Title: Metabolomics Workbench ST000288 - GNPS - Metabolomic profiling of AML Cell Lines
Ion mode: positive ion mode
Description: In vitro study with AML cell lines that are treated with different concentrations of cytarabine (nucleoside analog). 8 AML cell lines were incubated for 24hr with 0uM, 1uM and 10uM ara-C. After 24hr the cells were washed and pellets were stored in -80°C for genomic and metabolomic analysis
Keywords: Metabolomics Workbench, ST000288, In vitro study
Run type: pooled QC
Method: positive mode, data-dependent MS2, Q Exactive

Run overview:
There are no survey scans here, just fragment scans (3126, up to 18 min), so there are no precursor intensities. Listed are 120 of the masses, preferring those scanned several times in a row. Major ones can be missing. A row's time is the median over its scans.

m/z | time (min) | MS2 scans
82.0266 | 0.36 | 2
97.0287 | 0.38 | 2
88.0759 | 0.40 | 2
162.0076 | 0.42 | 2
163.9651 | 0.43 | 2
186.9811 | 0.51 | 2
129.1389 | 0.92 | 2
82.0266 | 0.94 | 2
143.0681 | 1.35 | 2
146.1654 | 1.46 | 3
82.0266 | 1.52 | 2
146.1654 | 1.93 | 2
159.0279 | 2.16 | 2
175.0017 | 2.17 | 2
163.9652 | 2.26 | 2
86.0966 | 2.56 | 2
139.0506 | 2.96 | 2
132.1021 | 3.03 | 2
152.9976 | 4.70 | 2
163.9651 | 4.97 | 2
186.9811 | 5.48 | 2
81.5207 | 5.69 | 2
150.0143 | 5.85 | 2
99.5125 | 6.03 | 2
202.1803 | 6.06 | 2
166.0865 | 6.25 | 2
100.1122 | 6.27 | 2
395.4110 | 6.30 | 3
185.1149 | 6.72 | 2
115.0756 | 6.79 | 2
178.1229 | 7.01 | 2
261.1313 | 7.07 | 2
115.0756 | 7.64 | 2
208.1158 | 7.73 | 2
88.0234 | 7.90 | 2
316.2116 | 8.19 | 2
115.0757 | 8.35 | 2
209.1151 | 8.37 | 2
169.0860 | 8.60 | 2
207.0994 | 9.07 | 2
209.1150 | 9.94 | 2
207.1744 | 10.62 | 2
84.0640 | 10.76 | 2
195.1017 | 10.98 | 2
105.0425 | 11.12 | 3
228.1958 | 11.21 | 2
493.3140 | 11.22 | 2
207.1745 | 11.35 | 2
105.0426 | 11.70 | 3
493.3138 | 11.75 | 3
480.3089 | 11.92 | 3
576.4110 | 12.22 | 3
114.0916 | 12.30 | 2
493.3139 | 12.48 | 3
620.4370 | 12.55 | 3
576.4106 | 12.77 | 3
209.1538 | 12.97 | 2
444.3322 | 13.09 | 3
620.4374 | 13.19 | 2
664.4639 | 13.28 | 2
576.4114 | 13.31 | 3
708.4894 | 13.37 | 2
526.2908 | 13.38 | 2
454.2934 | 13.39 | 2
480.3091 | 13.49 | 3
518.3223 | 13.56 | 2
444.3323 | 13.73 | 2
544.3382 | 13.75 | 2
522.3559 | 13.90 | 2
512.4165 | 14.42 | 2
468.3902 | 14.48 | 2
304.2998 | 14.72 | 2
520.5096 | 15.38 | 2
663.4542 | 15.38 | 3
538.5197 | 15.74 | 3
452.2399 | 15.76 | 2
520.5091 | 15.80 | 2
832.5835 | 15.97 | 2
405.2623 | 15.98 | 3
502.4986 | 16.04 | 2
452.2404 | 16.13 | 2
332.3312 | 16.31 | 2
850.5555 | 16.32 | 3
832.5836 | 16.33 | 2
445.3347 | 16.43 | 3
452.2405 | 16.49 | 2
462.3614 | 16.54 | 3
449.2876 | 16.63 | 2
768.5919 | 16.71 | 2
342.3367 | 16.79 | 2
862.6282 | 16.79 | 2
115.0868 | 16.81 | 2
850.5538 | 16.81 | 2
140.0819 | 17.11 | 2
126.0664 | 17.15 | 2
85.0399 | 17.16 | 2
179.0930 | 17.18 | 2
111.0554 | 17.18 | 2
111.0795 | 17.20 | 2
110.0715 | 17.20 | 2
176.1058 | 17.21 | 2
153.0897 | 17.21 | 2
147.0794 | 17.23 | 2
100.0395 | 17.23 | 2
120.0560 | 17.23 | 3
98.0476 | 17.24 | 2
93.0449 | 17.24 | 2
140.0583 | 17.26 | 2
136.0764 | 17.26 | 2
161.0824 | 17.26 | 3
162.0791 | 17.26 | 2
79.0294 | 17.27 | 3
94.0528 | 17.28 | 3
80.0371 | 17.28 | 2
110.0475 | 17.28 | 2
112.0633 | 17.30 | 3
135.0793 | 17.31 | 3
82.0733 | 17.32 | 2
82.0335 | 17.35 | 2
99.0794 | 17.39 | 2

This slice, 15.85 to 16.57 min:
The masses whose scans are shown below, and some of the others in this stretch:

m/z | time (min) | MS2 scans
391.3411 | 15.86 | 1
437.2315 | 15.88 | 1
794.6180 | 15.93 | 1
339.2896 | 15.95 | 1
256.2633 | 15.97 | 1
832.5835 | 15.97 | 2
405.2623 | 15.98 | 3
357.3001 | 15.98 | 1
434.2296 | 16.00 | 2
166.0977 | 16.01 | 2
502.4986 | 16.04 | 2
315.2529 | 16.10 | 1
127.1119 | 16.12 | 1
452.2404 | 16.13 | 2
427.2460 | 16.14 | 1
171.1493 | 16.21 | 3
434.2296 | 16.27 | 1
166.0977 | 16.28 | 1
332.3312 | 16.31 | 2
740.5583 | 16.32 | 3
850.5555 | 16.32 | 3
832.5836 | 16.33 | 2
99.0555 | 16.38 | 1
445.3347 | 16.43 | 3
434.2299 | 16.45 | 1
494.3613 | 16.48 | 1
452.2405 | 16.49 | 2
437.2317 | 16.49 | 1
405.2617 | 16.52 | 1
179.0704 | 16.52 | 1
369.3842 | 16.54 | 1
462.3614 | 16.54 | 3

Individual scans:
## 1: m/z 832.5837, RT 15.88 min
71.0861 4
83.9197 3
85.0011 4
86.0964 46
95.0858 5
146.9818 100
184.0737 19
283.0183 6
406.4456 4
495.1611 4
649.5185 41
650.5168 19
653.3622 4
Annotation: Ion C46H84NNaO8P+, likely [M+Na]+ of C46H84NO8P; structure open. This scan alone may not settle the call.
Peaks:
71.0861 C5H11+
86.0964 C5H12N+
95.0858 C7H11+
146.9818 C2H5NaO4P+

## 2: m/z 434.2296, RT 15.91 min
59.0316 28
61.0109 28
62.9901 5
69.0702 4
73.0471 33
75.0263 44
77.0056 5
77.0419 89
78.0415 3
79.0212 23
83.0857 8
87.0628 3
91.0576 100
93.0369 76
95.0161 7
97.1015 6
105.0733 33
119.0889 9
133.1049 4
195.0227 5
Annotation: Tentative formulas, best first: C23H36N3OS2+ 0.38. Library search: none.

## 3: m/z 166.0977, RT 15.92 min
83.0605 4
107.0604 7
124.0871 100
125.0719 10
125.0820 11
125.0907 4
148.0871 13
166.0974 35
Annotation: Ion C8H12N3O+, likely [M+H]+ of C8H11N3O; structure open.
Candidates for C8H11N3O [M+H]+, with the chance of each:
0.09 N-(2,5-dimethylpyrimidin-4-yl)acetamide, CC(=O)Nc1nc(C)ncc1C (in silico)
0.04 CC(=O)Nc1cnc(C)nc1C (in silico)
0.04 CC(=O)Nc1nc(C)cnc1C (in silico)
0.83 something else
Peaks:
107.0604 C6H7N2+ loss of C2H5NO
124.0871 C6H10N3+ loss of C2H2O
125.0719 C6H9N2O+ loss of C2H3N
148.0871 C8H10N3+ loss of H2O
166.0974 precursor

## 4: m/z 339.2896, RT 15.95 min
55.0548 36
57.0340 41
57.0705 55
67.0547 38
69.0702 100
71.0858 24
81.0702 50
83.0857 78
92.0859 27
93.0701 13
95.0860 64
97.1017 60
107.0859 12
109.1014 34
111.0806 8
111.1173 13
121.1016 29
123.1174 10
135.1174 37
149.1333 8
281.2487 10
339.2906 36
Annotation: Composition C21H39O3+; not identified further. Class: Glycerolipids.
Peaks:
55.0548 C4H7+
57.0340 C3H5O+
57.0705 C4H9+
67.0547 C5H7+
69.0702 C5H9+
71.0858 C5H11+
81.0702 C6H9+
83.0857 C6H11+
93.0701 C7H9+
95.0860 C7H11+
97.1017 C7H13+
107.0859 C8H11+
109.1014 C8H13+
111.0806 C7H11O+
111.1173 C8H15+
121.1016 C9H13+
123.1174 C9H15+
135.1174 C10H15+
149.1333 C11H17+
281.2487 C18H33O2+ loss of C3H6O
339.2906 precursor

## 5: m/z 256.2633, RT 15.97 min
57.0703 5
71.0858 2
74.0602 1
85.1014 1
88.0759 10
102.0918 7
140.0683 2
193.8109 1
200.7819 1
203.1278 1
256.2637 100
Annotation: [M+H]+ of C16H33NO; probably Palmitamide, CCCCCCCCCCCCCCCC(N)=O or a near isomer. Class: Fatty Acyls.
Peaks:
57.0703 C4H9+
71.0858 C5H11+
74.0602 C3H8NO+
85.1014 C6H13+
88.0759 C4H10NO+
102.0918 C5H12NO+
256.2637 precursor

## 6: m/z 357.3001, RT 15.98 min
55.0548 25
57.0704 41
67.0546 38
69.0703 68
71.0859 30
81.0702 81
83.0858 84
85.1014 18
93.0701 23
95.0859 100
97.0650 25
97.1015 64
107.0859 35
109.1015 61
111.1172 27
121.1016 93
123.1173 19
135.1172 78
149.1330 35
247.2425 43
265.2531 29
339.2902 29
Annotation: A weak lead: MG 18:1, C21H40O4, [M+H]+.
Peaks:
55.0548 C4H7+
57.0704 C4H9+
67.0546 C5H7+
69.0703 C5H9+
71.0859 C5H11+
81.0702 C6H9+
83.0858 C6H11+
85.1014 C6H13+
93.0701 C7H9+
95.0859 C7H11+
97.0650 C6H9O+
97.1015 C7H13+
107.0859 C8H11+
109.1015 C8H13+
111.1172 C8H15+
121.1016 C9H13+
123.1173 C9H15+
135.1172 C10H15+
149.1330 C11H17+
247.2425 C18H31+
265.2531 C18H33O+ loss of C3H8O3
339.2902 C21H39O3+ loss of H2O

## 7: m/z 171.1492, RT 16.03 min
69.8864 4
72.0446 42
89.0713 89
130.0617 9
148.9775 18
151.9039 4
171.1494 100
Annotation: Ion C9H19N2O+, likely [M+H]+ of C9H18N2O; structure open.
Candidates for C9H18N2O [M+H]+, with the chance of each:
0.24 3-Cyclohexyl-1,1-dimethylurea, CN(C)C(=O)NC1CCCCC1
0.76 something else
Peaks:
72.0446 C3H6NO+ loss of C6H13N
89.0713 C3H9N2O+ loss of C6H10
171.1494 precursor

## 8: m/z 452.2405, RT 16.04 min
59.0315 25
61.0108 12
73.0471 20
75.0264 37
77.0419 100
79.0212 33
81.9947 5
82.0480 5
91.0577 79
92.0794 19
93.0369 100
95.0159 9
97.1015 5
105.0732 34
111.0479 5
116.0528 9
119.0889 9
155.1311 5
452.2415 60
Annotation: Tentative formulas, best first: C23H38N3O2S2+ 0.42. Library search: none.

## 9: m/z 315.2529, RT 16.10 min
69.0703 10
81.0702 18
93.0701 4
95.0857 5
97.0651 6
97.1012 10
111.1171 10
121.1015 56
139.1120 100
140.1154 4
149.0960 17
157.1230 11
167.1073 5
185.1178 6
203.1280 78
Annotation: Putatively Dibutyl sebacate (C18H34O4, [M+H]+): CCCCOC(=O)CCCCCCCCC(=O)OCCCC. Belongs to Fatty Acyls.
Peaks:
69.0703 C5H9+
81.0702 C6H9+
93.0701 C7H9+
95.0857 C7H11+
97.0651 C6H9O+
97.1012 C7H13+
111.1171 C8H15+
121.1015 C9H13+
139.1120 C9H15O+
149.0960 C10H13O+
157.1230 C9H17O2+ from *CCCCC(=O)OCCCC
167.1073 C10H15O2+
185.1178 C10H17O3+
203.1280 C10H19O4+

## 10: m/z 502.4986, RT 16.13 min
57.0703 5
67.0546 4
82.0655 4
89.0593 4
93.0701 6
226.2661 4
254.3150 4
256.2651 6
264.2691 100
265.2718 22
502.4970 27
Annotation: Probably Cer 34:1;O2, C34H67NO3, as [M+H-2H2O]+.
Peaks:
57.0703 C4H9+
82.0655 C5H8N+
93.0701 C7H9+
264.2691 C18H34N+
502.4970 precursor

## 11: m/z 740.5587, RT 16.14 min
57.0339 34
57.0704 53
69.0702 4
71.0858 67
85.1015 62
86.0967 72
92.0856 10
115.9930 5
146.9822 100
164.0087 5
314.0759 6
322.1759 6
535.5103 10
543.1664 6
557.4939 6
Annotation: Probably PC O-32:1, C40H80NO7P, as [M+Na]+. This scan alone may not settle the call.
Peaks:
57.0339 C3H5O+
57.0704 C4H9+
69.0702 C5H9+
71.0858 C5H11+
85.1015 C6H13+
86.0967 C5H12N+
146.9822 C2H5NaO4P+
164.0087 C2H8NNaO4P+
322.1759 C12H30NNaO5P+
535.5103 C35H67O3+
557.4939 C37H65O3+

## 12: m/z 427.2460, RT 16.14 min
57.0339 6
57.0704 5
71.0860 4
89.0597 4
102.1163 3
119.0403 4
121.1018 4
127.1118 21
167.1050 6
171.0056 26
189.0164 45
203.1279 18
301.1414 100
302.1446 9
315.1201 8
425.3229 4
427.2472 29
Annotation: Ion C24H36NaO5+, likely [M+Na]+ of C24H36O5; structure open. Class: Benzene and substituted derivatives.
Candidates for C24H36O5 [M+Na]+, with the chance of each:
0.11 2-O-octanoyl 1-O-octyl benzene-1,2-dicarboxylate, CCCCCCCCOC(=O)c1ccccc1C(=O)OC(=O)CCCCCCC
0.06 CCCCC(CC)COC(=O)c1ccccc1C(=O)OCC(CC)CCC(C)=O (in silico)
0.83 something else
Peaks:
57.0339 C3H5O+
57.0704 C4H9+
121.1018 C9H13+
127.1118 C8H15O+
167.1050 C8H16NaO2+
189.0164 C8H6NaO4+
203.1279 C10H19O4+
301.1414 C16H22NaO4+
315.1201 C16H20NaO5+
427.2472 precursor

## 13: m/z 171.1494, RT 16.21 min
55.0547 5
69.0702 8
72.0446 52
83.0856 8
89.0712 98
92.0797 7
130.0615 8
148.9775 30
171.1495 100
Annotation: Ion C9H19N2O+, likely [M+H]+ of C9H18N2O; structure open.
Candidates for C9H18N2O [M+H]+, with the chance of each:
0.25 3-Cyclohexyl-1,1-dimethylurea, CN(C)C(=O)NC1CCCCC1
0.75 something else
Peaks:
55.0547 C4H7+
69.0702 C5H9+
72.0446 C3H6NO+ loss of C6H13N
83.0856 C6H11+ loss of C3H8N2O
89.0712 C3H9N2O+ loss of C6H10
171.1495 precursor

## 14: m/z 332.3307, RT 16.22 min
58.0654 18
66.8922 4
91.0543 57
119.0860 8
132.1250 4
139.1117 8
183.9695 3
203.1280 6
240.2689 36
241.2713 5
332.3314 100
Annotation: [M]+ of C23H42N: Benzyl-dimethyl-tetradecylammonium, CCCCCCCCCCCCCC[N+](C)(C)Cc1ccccc1, or an isomer much like it. Class: Benzene and substituted derivatives.
Peaks:
58.0654 C3H8N+
91.0543 C7H7+
119.0860 C9H11+
240.2689 C16H34N+ loss of C7H8
332.3314 precursor

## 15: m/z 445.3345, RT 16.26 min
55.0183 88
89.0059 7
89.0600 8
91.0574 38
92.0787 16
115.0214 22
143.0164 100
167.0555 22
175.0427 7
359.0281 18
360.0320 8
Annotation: [M+H]+ of C25H48O4S; a weak lead is methyl 3-(3-octadecoxy-3-oxopropyl)sulfanylpropanoate, CCCCCCCCCCCCCCCCCCOC(=O)CCSCCC(=O)OC or something close to it. Class: Carboxylic acids and derivatives.
Peaks:
55.0183 C3H3O+
89.0059 C3H5OS+
91.0574 C4H11S+
115.0214 C5H7OS+
143.0164 C6H7O2S+
175.0427 C7H11O3S+

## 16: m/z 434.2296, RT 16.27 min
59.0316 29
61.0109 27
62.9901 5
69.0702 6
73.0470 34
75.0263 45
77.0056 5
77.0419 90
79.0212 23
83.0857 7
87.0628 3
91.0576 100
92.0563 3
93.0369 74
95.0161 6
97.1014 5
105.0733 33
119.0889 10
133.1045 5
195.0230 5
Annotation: Tentative formulas, best first: C23H36N3OS2+ 0.38. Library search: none.

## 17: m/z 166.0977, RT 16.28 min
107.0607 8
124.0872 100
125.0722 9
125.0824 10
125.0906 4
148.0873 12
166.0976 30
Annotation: Ion C8H12N3O+, likely [M+H]+ of C8H11N3O; structure open.
Candidates for C8H11N3O [M+H]+, with the chance of each:
0.09 N-(2,5-dimethylpyrimidin-4-yl)acetamide, CC(=O)Nc1nc(C)ncc1C (in silico)
0.04 CC(=O)Nc1cnc(C)nc1C (in silico)
0.04 CC(=O)Nc1nc(C)cnc1C (in silico)
0.83 something else
Peaks:
107.0607 C6H7N2+ loss of C2H5NO
124.0872 C6H10N3+ loss of C2H2O
148.0873 C8H10N3+ loss of H2O
166.0976 precursor

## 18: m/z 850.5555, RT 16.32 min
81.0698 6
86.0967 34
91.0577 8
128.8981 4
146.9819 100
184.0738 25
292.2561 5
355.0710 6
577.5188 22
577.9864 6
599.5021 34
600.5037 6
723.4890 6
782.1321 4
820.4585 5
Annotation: No confident formula. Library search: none.

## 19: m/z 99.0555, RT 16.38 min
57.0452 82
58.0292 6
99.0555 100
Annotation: Ion C4H7N2O+, likely [M+H]+ of C4H6N2O; structure open.
Candidates for C4H6N2O [M+H]+, with the chance of each:
0.17 3,5-dimethyl-1,2,4-oxadiazole, Cc1noc(C)n1
0.83 something else
Peaks:
57.0452 C2H5N2+ loss of C2H2O
58.0292 C2H4NO+ loss of C2H3N
99.0555 precursor

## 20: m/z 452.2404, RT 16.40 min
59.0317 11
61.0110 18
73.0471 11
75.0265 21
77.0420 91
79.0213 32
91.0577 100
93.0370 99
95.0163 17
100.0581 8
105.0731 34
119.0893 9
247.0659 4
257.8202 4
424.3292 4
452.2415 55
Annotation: Tentative formulas, best first: C23H38N3O2S2+ 0.44. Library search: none.

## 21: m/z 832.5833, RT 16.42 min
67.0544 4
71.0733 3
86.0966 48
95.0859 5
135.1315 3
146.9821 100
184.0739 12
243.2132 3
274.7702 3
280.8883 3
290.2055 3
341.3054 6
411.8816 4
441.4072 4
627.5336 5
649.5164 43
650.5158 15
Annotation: Ion C46H84NNaO8P+, likely [M+Na]+ of C46H84NO8P; structure open. Class: Glycerophospholipids.
Peaks:
86.0966 C5H12N+
95.0859 C7H11+
146.9821 C2H5NaO4P+
341.3054 C21H41O3+

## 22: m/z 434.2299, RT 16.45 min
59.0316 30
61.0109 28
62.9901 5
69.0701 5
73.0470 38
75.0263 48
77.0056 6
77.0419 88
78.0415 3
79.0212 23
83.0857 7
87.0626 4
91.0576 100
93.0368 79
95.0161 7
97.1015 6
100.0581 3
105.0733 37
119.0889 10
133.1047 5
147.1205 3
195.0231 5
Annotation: Tentative formulas, best first: C23H36N3OS2+ 0.14. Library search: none.

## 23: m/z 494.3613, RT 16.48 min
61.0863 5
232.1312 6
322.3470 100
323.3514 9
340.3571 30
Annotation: Probably LPE O-20:1, C25H52NO6P, as [M+H]+.
Peaks:
322.3470 C22H44N+
340.3571 C22H46NO+

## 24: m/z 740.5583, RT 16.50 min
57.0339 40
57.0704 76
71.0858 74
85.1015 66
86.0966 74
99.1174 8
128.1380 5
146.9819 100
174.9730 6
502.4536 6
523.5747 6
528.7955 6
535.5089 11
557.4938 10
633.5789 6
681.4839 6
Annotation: Tentative formulas, best first: C40H80NNaO7P+ 0.23. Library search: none. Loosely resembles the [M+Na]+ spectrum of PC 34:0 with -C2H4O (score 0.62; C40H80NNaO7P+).

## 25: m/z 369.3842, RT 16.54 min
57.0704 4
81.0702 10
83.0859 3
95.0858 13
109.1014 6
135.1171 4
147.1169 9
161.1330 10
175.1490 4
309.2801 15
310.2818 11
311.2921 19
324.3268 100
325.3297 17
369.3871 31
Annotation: Ion C23H49N2O+, likely [M+H]+ of C23H48N2O; structure open.
Candidates for C23H48N2O [M+H]+, with the chance of each:
0.43 Stearamidopropyl dimethylamine, CCCCCCCCCCCCCCCCCC(=O)NCCCN(C)C
0.09 N-[3-(dimethylamino)propyl]-16-methylheptadecanamide, CC(C)CCCCCCCCCCCCCCC(=O)NCCCN(C)C
0.48 something else
Peaks:
57.0704 C4H9+
81.0702 C6H9+
95.0858 C7H11+
109.1014 C8H13+
135.1171 C10H15+
147.1169 C11H15+
161.1330 C12H17+
324.3268 C21H42NO+ loss of C2H7N
369.3871 precursor

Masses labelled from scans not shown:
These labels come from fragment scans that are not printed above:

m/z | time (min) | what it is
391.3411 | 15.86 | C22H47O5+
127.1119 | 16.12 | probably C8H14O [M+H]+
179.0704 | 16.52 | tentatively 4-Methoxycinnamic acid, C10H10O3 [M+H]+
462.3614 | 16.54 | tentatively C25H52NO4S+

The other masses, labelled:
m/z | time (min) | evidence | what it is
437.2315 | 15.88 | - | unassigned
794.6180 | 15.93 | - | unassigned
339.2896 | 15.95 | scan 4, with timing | probably [M+H-H2O]+ of the molecule that gives 357.3001 (tentatively MG 18:1)
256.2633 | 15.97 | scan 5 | likely Palmitamide or an isomer, C16H33NO [M+H]+, usually a lab contaminant
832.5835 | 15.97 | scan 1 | probably C46H84NO8P [M+Na]+
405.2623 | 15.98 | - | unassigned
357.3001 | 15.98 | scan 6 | tentatively MG 18:1, C21H40O4 [M+H]+
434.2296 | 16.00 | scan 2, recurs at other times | unassigned (perhaps background, or a peak's tail)
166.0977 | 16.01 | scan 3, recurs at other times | probably C8H11N3O [M+H]+ (perhaps background, or a peak's tail)
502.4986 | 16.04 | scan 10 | likely Cer 34:1;O2, C34H67NO3 [M+H-2H2O]+
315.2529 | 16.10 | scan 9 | putatively Dibutyl sebacate, C18H34O4 [M+H]+, usually a lab contaminant
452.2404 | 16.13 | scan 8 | unassigned
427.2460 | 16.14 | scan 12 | probably C24H36O5 [M+Na]+
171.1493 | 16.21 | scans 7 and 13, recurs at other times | probably C9H18N2O [M+H]+ (perhaps background, or a peak's tail)
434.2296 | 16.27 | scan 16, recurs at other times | unassigned (perhaps background, or a peak's tail)
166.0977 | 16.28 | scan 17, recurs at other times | probably C8H11N3O [M+H]+ (perhaps background, or a peak's tail)
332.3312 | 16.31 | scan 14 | Benzyl-dimethyl-tetradecylammonium or an isomer, C23H42N [M]+, usually a lab contaminant
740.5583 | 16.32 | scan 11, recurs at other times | likely PC O-32:1, C40H80NO7P [M+Na]+ (perhaps background, or a peak's tail)
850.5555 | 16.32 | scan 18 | unassigned
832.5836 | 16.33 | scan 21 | probably C46H84NO8P [M+Na]+
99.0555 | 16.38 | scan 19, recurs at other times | probably C4H6N2O [M+H]+ (perhaps background, or a peak's tail)
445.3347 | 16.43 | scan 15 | tentatively methyl 3-(3-octadecoxy-3-oxopropyl)sulfanylpropanoate or an isomer, C25H48O4S [M+H]+, usually a lab contaminant
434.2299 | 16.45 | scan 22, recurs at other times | unassigned (perhaps background, or a peak's tail)
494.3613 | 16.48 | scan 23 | likely LPE O-20:1, C25H52NO6P [M+H]+
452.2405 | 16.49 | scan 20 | unassigned
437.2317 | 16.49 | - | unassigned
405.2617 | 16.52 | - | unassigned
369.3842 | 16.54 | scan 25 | probably C23H48N2O [M+H]+

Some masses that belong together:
- At 15.98 min, 2 masses probably come from one molecule, tentatively MG 18:1 (C21H40O4): 357.3001 [M+H]+ and 339.2896 [M+H-H2O]+.